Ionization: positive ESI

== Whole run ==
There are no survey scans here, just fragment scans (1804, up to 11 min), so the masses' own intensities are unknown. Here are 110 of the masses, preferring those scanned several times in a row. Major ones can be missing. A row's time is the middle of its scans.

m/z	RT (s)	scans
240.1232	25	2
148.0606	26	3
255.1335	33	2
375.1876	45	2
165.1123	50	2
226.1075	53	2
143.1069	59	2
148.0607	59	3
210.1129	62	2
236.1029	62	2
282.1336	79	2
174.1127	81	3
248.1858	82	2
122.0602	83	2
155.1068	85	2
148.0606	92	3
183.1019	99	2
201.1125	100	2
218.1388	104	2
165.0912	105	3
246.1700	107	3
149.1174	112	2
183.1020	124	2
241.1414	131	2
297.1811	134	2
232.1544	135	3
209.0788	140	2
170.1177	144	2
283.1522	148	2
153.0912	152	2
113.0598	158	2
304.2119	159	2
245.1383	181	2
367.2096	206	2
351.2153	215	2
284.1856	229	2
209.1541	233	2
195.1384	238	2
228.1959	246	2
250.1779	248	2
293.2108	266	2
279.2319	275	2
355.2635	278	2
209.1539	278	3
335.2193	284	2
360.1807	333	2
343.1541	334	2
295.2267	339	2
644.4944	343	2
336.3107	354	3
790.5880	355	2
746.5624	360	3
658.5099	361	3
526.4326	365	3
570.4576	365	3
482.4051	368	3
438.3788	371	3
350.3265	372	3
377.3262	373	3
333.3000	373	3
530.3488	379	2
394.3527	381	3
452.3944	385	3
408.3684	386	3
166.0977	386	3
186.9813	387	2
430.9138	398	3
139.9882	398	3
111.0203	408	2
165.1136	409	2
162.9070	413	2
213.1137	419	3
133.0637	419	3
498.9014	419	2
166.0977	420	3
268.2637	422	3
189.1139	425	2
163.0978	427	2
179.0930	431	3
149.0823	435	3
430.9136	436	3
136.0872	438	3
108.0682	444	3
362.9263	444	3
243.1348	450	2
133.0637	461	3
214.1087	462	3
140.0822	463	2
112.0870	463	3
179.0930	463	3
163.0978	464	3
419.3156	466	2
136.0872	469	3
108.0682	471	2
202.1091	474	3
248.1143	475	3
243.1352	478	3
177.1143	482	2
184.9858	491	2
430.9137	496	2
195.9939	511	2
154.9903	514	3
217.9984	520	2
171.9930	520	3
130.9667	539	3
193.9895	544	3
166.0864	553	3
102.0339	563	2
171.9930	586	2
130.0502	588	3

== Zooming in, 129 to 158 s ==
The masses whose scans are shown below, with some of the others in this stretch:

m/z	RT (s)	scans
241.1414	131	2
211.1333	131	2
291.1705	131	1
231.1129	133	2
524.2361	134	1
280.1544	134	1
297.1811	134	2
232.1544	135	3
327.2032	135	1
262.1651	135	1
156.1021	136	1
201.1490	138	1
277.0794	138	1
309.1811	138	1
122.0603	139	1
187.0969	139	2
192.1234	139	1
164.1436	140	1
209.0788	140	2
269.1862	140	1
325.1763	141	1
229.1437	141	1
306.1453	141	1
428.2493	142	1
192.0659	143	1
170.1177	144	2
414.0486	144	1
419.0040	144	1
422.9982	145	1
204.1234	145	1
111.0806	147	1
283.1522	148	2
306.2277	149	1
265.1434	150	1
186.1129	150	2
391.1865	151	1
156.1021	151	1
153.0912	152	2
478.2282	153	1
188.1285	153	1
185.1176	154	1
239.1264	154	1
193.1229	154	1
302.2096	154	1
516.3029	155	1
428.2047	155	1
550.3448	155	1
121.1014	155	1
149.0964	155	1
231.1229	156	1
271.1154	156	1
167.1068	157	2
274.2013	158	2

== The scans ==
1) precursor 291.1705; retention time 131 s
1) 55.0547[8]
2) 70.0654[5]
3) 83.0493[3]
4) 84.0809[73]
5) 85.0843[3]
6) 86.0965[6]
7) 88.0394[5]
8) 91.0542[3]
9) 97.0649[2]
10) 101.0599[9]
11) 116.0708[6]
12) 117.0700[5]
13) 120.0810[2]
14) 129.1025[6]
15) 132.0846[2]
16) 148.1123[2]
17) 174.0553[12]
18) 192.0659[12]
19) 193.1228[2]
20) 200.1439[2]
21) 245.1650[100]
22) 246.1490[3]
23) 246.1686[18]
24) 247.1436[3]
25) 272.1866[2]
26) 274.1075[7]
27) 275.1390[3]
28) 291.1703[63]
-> Fragments: 245.1650 C15H21N2O+, 192.0659 C10H10NO3+, 84.0809 C5H10N+. Ion C16H23N2O3+, likely [M+H]+ of C16H22N2O3; structure open. Likely class: Carboxylic acids and derivatives.
Chance of each structure for C16H22N2O3 [M+H]+: O=C(O)C(CCc1ccccc1)NC1CCCCNC1=O (in silico) (0.15) | not listed (0.85)

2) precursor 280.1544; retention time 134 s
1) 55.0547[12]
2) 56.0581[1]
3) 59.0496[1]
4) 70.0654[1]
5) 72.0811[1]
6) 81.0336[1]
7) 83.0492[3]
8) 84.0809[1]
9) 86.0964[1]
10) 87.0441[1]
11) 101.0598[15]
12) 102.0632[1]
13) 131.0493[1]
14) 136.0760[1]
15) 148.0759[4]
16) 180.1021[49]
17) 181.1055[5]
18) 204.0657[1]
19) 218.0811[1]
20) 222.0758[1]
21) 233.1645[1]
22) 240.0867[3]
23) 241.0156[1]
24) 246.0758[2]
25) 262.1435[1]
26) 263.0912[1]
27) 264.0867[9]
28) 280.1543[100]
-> Assigned product ions: 180.1021 C10H14NO2+, 101.0598 C5H9O2+. Composition C15H22NO4+; not identified further.

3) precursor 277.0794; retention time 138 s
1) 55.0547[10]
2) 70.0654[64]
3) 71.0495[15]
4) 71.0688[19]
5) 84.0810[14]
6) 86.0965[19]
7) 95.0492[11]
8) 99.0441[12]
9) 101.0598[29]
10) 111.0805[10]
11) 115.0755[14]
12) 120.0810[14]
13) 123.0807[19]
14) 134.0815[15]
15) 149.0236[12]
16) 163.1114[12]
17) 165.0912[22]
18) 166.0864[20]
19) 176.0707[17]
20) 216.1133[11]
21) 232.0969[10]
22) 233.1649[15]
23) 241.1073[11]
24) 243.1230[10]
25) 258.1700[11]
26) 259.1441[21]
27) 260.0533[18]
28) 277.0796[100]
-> Composition C11H14N2NaO5+; not identified further. Another ion of the same compound would help confirm this.

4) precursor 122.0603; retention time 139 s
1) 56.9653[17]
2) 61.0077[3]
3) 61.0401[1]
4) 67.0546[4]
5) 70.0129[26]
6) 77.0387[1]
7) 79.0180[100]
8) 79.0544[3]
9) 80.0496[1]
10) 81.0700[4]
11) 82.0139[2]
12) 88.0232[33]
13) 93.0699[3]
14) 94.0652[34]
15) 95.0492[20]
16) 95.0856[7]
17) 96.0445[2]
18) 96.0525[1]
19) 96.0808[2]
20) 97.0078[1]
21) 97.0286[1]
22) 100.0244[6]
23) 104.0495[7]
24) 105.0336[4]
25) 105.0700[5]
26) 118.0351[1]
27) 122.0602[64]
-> Fragments: 94.0652 C6H8N+, 79.0180 C5H3O+. [M+H]+ of C7H7NO, probably Benzamide, NC(=O)c1ccccc1. Likely class: Benzene and substituted derivatives.
Chance of each structure for C7H7NO [M+H]+: Benzamide, NC(=O)c1ccccc1 (0.75) | not listed (0.25)

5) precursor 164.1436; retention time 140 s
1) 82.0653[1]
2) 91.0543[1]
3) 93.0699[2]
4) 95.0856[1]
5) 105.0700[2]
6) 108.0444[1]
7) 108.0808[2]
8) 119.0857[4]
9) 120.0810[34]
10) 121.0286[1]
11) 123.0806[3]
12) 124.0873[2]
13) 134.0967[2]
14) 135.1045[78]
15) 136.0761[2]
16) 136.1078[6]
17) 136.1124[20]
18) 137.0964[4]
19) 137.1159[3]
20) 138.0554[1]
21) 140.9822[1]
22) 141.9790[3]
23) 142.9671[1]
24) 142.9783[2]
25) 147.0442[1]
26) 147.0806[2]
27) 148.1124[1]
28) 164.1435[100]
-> Fragment formulas: 136.1124 C9H14N+, 120.0810 C8H10N+, 119.0857 C9H11+. Ion C11H18N+, likely [M+H]+ of C11H17N; structure open. Likely class: Benzene and substituted derivatives.
Chance of each structure for C11H17N [M+H]+: N,N-diethyl-3-methylaniline, CCN(CC)c1cccc(C)c1 (0.48) | N,N-diethyl-4-methylaniline, CCN(CC)c1ccc(C)cc1 (0.04) | not listed (0.48)

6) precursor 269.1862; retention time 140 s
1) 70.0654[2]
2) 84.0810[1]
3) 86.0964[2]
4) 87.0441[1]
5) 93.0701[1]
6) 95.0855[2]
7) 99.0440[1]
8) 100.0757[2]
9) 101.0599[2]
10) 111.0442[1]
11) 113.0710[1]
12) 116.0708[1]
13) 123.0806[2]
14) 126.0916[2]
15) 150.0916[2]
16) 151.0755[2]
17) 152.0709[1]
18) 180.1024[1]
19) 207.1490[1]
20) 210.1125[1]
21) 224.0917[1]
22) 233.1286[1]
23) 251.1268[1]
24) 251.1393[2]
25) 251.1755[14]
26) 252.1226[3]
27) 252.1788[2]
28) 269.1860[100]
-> Assigned ions: 251.1755 C14H23N2O2+, 151.0755 C9H11O2+, 150.0916 C9H12NO+, 123.0806 C8H11O+, 95.0855 C7H11+, 70.0654 C4H8N+. Tentative composition C14H25N2O3+.

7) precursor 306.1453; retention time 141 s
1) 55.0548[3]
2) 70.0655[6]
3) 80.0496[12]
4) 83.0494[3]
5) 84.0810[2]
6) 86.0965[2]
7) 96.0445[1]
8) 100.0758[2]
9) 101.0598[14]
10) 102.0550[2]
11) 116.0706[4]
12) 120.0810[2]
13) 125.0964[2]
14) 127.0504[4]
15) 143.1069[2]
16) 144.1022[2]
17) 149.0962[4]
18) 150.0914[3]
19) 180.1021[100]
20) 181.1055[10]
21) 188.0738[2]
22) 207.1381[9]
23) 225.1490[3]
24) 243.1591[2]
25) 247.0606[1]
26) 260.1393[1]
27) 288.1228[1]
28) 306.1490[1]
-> Fragments: 180.1021 C10H14NO2+, 101.0598 C5H9O2+. Tentative composition C15H20N3O4+.
Chance of each structure for C15H19N3O4 [M+H]+: Cc1cn(C2CC(Cn3cccc3)C(CO)O2)c(=O)[nH]c1=O (in silico) (0.12) | not listed (0.88)

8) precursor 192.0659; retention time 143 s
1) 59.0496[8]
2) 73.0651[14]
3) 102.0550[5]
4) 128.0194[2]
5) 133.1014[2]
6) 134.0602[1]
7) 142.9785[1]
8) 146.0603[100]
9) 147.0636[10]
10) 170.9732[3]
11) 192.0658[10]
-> Composition C10H10NO3+; not identified further. Likely class: Indoles and derivatives.

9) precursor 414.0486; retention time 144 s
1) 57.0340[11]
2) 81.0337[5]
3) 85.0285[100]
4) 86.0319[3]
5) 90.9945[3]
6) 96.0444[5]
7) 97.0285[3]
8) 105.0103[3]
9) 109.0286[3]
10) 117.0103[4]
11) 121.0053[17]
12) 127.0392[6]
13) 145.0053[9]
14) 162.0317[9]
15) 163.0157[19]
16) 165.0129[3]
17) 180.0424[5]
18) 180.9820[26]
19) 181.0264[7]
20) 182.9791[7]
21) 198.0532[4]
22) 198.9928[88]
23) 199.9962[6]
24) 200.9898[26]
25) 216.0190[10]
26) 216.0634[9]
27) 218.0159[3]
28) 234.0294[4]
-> Fragment formulas: 198.9928 C6H9Cl2O3+, 180.9820 C6H7Cl2O2+, 163.0157 C6H8ClO3+, 85.0285 C4H5O2+. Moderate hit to Sucralose, C1(O)C(O)C(CCl)OC1(CCl)OC1OC(CO)C(Cl)C(O)C1O; C12H19Cl3O8 as [M+NH4]+. The formula is firmer than the structure. Compound class: Organooxygen compounds.

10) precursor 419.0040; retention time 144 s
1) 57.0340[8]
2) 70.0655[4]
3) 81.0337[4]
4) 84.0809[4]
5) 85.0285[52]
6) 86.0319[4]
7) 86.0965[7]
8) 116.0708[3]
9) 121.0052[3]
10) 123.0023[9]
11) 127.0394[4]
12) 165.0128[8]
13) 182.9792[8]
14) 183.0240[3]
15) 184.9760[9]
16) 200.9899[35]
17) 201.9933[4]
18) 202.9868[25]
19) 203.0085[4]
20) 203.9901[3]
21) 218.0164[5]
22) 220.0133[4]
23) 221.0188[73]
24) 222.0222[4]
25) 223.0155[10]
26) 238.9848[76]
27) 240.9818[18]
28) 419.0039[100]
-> Comes out with scan 9, and the two masses fit one molecule, C12H19Cl3O8, as [M+NH4]+ there and [M+Na]+ here. Fragment formulas: 238.9848 C6H10Cl2NaO4+, 221.0188 C6H11ClNaO5+. [M+Na]+ of C12H19Cl3O8; probably Sucralose, OCC1OC(OC2(CCl)OC(CCl)C(O)C2O)C(O)C(O)C1Cl or a near isomer. Likely class: Organooxygen compounds.

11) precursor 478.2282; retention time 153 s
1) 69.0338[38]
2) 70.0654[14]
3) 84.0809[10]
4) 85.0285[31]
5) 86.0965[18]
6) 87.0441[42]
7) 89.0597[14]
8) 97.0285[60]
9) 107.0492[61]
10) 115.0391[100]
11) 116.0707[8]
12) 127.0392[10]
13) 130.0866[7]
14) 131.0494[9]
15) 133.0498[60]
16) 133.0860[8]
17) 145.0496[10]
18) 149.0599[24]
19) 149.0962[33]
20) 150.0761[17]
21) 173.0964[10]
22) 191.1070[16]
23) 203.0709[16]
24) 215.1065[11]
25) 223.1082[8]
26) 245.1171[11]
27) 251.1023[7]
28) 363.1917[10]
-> Peaks explained: 115.0391 C5H7O3+, 107.0492 C7H7O+. Tentatively CC(CCc1ccc(O)cc1)OC1OC(COC2OCC(O)(CO)C2O)C(O)C(O)C1O or a related isomer (C21H32O11, [M+NH4]+). Likely class: Fatty Acyls.

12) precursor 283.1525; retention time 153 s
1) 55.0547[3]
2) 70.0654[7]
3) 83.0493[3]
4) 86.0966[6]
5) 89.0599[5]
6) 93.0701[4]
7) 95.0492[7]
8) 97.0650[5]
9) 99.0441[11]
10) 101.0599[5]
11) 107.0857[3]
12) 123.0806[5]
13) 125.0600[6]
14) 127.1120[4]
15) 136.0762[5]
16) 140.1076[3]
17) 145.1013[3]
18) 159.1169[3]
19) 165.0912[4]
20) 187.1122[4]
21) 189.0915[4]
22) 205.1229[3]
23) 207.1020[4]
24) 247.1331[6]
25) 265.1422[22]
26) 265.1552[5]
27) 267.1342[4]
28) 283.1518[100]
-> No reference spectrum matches. No confident formula. Precursor loses H2O to 265.1422. Low-mass fragments fit 125.0600 C7H9O2+, 99.0441 C5H7O2+, 95.0492 C6H7O+, 86.0966 C5H12N+, 70.0654 C4H8N+. Often a marker: 86.0966 (leucine or isoleucine immonium), 70.0654 (proline immonium); isomers are possible.

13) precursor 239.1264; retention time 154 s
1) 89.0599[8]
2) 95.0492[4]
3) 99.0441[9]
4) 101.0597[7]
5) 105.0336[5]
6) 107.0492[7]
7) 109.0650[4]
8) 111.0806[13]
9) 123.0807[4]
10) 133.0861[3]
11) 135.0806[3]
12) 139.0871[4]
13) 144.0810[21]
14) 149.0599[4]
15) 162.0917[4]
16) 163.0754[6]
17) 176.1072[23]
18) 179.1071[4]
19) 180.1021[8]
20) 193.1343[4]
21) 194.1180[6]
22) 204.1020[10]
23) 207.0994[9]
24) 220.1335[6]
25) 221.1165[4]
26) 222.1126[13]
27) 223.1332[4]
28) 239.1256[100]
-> Tentative composition C11H20NaO4+. A better scan would help confirm this.

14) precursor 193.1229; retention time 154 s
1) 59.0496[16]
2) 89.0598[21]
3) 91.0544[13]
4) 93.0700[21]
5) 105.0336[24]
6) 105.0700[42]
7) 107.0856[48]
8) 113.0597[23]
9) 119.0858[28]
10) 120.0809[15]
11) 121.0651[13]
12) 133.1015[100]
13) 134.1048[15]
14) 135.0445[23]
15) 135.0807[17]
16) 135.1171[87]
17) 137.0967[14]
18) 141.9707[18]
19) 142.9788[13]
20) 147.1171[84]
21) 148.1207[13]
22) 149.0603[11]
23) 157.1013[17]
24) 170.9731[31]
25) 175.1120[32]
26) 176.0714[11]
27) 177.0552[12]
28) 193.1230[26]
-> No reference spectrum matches. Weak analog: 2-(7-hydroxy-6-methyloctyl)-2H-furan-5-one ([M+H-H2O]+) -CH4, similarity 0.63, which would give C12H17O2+. Formula candidates: C12H17O2+, score 0.85. Precursor loses H2O to 175.1120, 2 H2O to 157.1013, CH2O2 to 147.1171, C2H4O2 to 133.1015. Low-mass fragments fit 147.1171 C11H15+, 135.1171 C10H15+, 133.1015 C10H13+, 107.0856 C8H11+, 105.0700 C8H9+.

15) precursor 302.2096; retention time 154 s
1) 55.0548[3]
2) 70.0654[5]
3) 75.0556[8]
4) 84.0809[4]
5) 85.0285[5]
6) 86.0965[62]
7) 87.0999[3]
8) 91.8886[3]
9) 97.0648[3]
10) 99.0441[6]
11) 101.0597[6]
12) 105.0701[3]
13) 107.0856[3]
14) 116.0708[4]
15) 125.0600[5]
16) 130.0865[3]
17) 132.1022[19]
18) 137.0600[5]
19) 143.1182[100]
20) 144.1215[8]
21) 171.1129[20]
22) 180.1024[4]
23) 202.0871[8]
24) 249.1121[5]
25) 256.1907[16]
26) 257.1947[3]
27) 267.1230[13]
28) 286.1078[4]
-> Fragment formulas: 171.1129 C8H15N2O2+, 143.1182 C7H15N2O+, 132.1022 C6H14NO2+, 86.0965 C5H12N+. Tentative composition C14H28N3O4+.

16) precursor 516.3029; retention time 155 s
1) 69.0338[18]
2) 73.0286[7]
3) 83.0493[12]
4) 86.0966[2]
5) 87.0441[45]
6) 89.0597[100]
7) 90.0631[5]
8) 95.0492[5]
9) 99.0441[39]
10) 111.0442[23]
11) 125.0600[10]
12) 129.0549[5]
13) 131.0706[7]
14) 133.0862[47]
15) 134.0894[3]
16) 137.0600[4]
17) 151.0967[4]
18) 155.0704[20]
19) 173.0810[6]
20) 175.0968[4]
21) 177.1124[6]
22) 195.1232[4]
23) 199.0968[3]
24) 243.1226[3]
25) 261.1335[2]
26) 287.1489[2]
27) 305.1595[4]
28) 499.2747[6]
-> Assigned product ions: 133.0862 C6H13O3+, 99.0441 C5H7O2+, 89.0597 C4H9O2+, 87.0441 C4H7O2+. Tentative composition C22H46NO12+.
Chance of each structure for C22H42O12 [M+NH4]+: OCCOCCOCCOCCOC1COC2C(OCCOCCOCCOCCO)COC12 (0.28) | O=C(CCCCC(=O)OCCOCCOCCOCCO)OCCOCCOCCOCCO (0.06) | OCCOCCOCCOCCOCCOC1COC2C(OCCOCCOCCO)COC12 (in silico) (0.03) | not listed (0.63)

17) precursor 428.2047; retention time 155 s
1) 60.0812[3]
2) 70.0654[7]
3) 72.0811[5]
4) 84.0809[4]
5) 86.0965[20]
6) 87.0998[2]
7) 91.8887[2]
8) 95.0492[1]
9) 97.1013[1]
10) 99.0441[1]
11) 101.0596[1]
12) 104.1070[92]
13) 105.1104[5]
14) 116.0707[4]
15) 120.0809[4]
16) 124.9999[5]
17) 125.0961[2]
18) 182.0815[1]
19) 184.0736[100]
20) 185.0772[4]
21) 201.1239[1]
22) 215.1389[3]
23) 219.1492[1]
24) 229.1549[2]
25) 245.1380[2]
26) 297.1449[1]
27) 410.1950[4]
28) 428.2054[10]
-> Fragments: 184.0736 C5H15NO4P+, 104.1070 C5H14NO+, 86.0965 C5H12N+, 70.0654 C4H8N+. Likely the lipid LPC 9:1;O2 (C17H34NO9P, [M+H]+).

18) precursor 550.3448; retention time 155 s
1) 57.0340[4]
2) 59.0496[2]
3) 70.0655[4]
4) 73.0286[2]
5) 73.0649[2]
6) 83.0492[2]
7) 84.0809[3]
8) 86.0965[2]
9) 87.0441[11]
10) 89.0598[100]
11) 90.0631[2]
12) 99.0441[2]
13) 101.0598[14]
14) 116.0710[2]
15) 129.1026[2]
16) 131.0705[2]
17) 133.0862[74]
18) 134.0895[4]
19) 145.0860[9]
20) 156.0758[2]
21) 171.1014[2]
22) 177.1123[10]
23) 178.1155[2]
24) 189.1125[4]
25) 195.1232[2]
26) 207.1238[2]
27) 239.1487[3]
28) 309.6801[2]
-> Fragment formulas: 177.1123 C8H17O4+, 145.0860 C7H13O3+, 133.0862 C6H13O3+, 101.0598 C5H9O2+, 89.0598 C4H9O2+, 87.0441 C4H7O2+. Tentatively OCCOCCOCCOCC(COCCOCCO)(COCCOCCO)COCCOCCO or a related isomer (C23H48O13, [M+NH4]+).

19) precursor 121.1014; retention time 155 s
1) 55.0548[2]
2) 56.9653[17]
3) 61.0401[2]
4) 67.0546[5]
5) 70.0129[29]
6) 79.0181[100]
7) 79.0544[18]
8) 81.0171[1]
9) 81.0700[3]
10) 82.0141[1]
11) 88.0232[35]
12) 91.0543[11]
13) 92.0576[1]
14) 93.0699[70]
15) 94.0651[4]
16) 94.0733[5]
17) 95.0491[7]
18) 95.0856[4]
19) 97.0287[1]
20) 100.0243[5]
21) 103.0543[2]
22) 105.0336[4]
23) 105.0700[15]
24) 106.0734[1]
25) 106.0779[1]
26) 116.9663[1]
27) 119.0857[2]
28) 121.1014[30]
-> Composition C9H13+; not identified further. A better scan would help confirm this. Much of the strong signal is not assigned to this ion.

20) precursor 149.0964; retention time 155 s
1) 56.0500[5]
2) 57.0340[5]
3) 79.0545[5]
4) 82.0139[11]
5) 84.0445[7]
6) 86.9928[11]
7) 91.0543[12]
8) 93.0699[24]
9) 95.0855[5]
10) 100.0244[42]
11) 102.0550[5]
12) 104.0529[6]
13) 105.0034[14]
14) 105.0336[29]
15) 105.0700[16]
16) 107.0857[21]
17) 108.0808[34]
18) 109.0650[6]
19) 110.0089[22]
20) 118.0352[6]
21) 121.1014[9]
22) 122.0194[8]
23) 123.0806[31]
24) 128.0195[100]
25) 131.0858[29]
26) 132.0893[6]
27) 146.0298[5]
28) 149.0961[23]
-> Peaks explained: 131.0858 C10H11+, 123.0806 C8H11O+, 105.0336 C7H5O+, 93.0699 C7H9+. Composition C10H13O+; not identified further. Much of the strong signal is not assigned to this ion.

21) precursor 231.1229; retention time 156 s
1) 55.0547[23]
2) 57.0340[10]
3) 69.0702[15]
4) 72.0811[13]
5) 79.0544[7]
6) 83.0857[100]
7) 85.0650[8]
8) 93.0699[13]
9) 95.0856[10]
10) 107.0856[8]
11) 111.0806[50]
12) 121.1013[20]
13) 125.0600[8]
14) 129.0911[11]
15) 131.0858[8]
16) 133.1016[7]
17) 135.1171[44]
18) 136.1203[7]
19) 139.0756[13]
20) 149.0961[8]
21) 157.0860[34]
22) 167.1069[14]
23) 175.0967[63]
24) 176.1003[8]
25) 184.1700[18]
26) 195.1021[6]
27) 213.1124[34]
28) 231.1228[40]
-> Assigned ions: 175.0967 C8H15O4+, 111.0806 C7H11O+, 83.0857 C6H11+. Ion C11H19O5+, likely [M+H]+ of C11H18O5; structure open.
Chance of each structure for C11H18O5 [M+H]+: 8-(oxiran-2-ylmethoxy)-8-oxooctanoic acid, O=C(O)CCCCCCC(=O)OCC1CO1 (0.20) | not listed (0.80)

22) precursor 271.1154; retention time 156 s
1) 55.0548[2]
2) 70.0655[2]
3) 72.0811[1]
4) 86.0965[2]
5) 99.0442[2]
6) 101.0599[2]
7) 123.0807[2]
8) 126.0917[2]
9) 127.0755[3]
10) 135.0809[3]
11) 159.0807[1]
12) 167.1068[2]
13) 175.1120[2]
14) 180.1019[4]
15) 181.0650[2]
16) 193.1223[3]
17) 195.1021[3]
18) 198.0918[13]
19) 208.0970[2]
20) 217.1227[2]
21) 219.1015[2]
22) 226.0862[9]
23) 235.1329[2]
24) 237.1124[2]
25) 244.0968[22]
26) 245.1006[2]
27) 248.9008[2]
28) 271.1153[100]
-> Composition C11H20NaO6+; not identified further. Another ion of the same compound would help confirm this.

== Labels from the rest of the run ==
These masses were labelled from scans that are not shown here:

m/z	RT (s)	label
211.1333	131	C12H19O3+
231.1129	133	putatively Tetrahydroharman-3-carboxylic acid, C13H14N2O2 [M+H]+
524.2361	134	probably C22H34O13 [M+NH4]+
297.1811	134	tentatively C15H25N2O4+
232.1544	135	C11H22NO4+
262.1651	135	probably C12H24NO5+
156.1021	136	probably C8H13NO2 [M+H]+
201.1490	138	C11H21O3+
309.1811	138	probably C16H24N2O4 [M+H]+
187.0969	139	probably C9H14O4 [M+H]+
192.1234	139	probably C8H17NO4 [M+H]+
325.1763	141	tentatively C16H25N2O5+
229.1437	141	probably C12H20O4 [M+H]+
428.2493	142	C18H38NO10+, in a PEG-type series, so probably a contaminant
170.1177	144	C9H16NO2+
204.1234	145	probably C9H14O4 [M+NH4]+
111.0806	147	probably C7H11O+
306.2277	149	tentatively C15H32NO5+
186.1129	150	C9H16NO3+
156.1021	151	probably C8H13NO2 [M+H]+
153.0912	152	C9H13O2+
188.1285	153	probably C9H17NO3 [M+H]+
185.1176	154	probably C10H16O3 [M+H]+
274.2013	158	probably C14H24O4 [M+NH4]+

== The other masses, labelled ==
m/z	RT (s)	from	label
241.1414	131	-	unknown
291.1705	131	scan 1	probably C16H22N2O3 [M+H]+
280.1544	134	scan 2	C15H22NO4+
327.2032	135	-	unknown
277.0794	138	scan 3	probably C11H14N2NaO5+
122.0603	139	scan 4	likely Benzamide, C7H7NO [M+H]+
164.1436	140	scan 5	probably C11H17N [M+H]+
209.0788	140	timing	probably [M+Na]+ of the molecule that gives 187.0969 (C9H14O4)
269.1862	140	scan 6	tentatively C14H25N2O3+
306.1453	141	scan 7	tentatively C15H20N3O4+
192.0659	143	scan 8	C10H10NO3+
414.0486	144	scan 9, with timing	probably [M+NH4]+ of the molecule that gives 419.0040 (likely Sucralose or an isomer)
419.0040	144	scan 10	likely Sucralose or an isomer, C12H19Cl3O8 [M+Na]+
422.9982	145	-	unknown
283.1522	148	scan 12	unknown
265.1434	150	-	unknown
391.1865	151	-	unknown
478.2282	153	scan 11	tentatively CC(CCc1ccc(O)cc1)OC1OC(COC2OCC(O)(CO)C2O)C(O)C(O)C1O or an isomer, C21H32O11 [M+NH4]+
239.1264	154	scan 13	tentatively C11H20NaO4+
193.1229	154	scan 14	unknown
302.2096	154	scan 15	tentatively C14H28N3O4+
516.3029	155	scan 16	tentatively C22H46NO12+, in a PEG-type series, so probably a contaminant
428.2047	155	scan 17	likely LPC 9:1;O2, C17H34NO9P [M+H]+
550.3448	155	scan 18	tentatively OCCOCCOCCOCC(COCCOCCO)(COCCOCCO)COCCOCCO or an isomer, C23H48O13 [M+NH4]+, usually a lab contaminant
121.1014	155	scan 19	probably C9H13+ (the spectrum may be mixed)
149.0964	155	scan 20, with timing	probably [M+H-2H2O]+ of the molecule that gives 185.1176 (C10H16O3)
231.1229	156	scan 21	probably C11H18O5 [M+H]+
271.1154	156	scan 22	probably C11H20NaO6+
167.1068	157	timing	probably [M+H-H2O]+ of the molecule that gives 185.1176 (C10H16O3)

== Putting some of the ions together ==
- At 139 s, 2 masses probably come from one molecule, C9H14O4: 187.0969 [M+H]+ and 209.0788 [M+Na]+.
- At 144 s, 2 masses probably come from one molecule, likely Sucralose or an isomer (C12H19Cl3O8): 419.0040 [M+Na]+ and 414.0486 [M+NH4]+.
- At 154 s, 3 masses probably come from one molecule, C10H16O3: 185.1176 [M+H]+, 167.1068 [M+H-H2O]+ and 149.0964 [M+H-2H2O]+.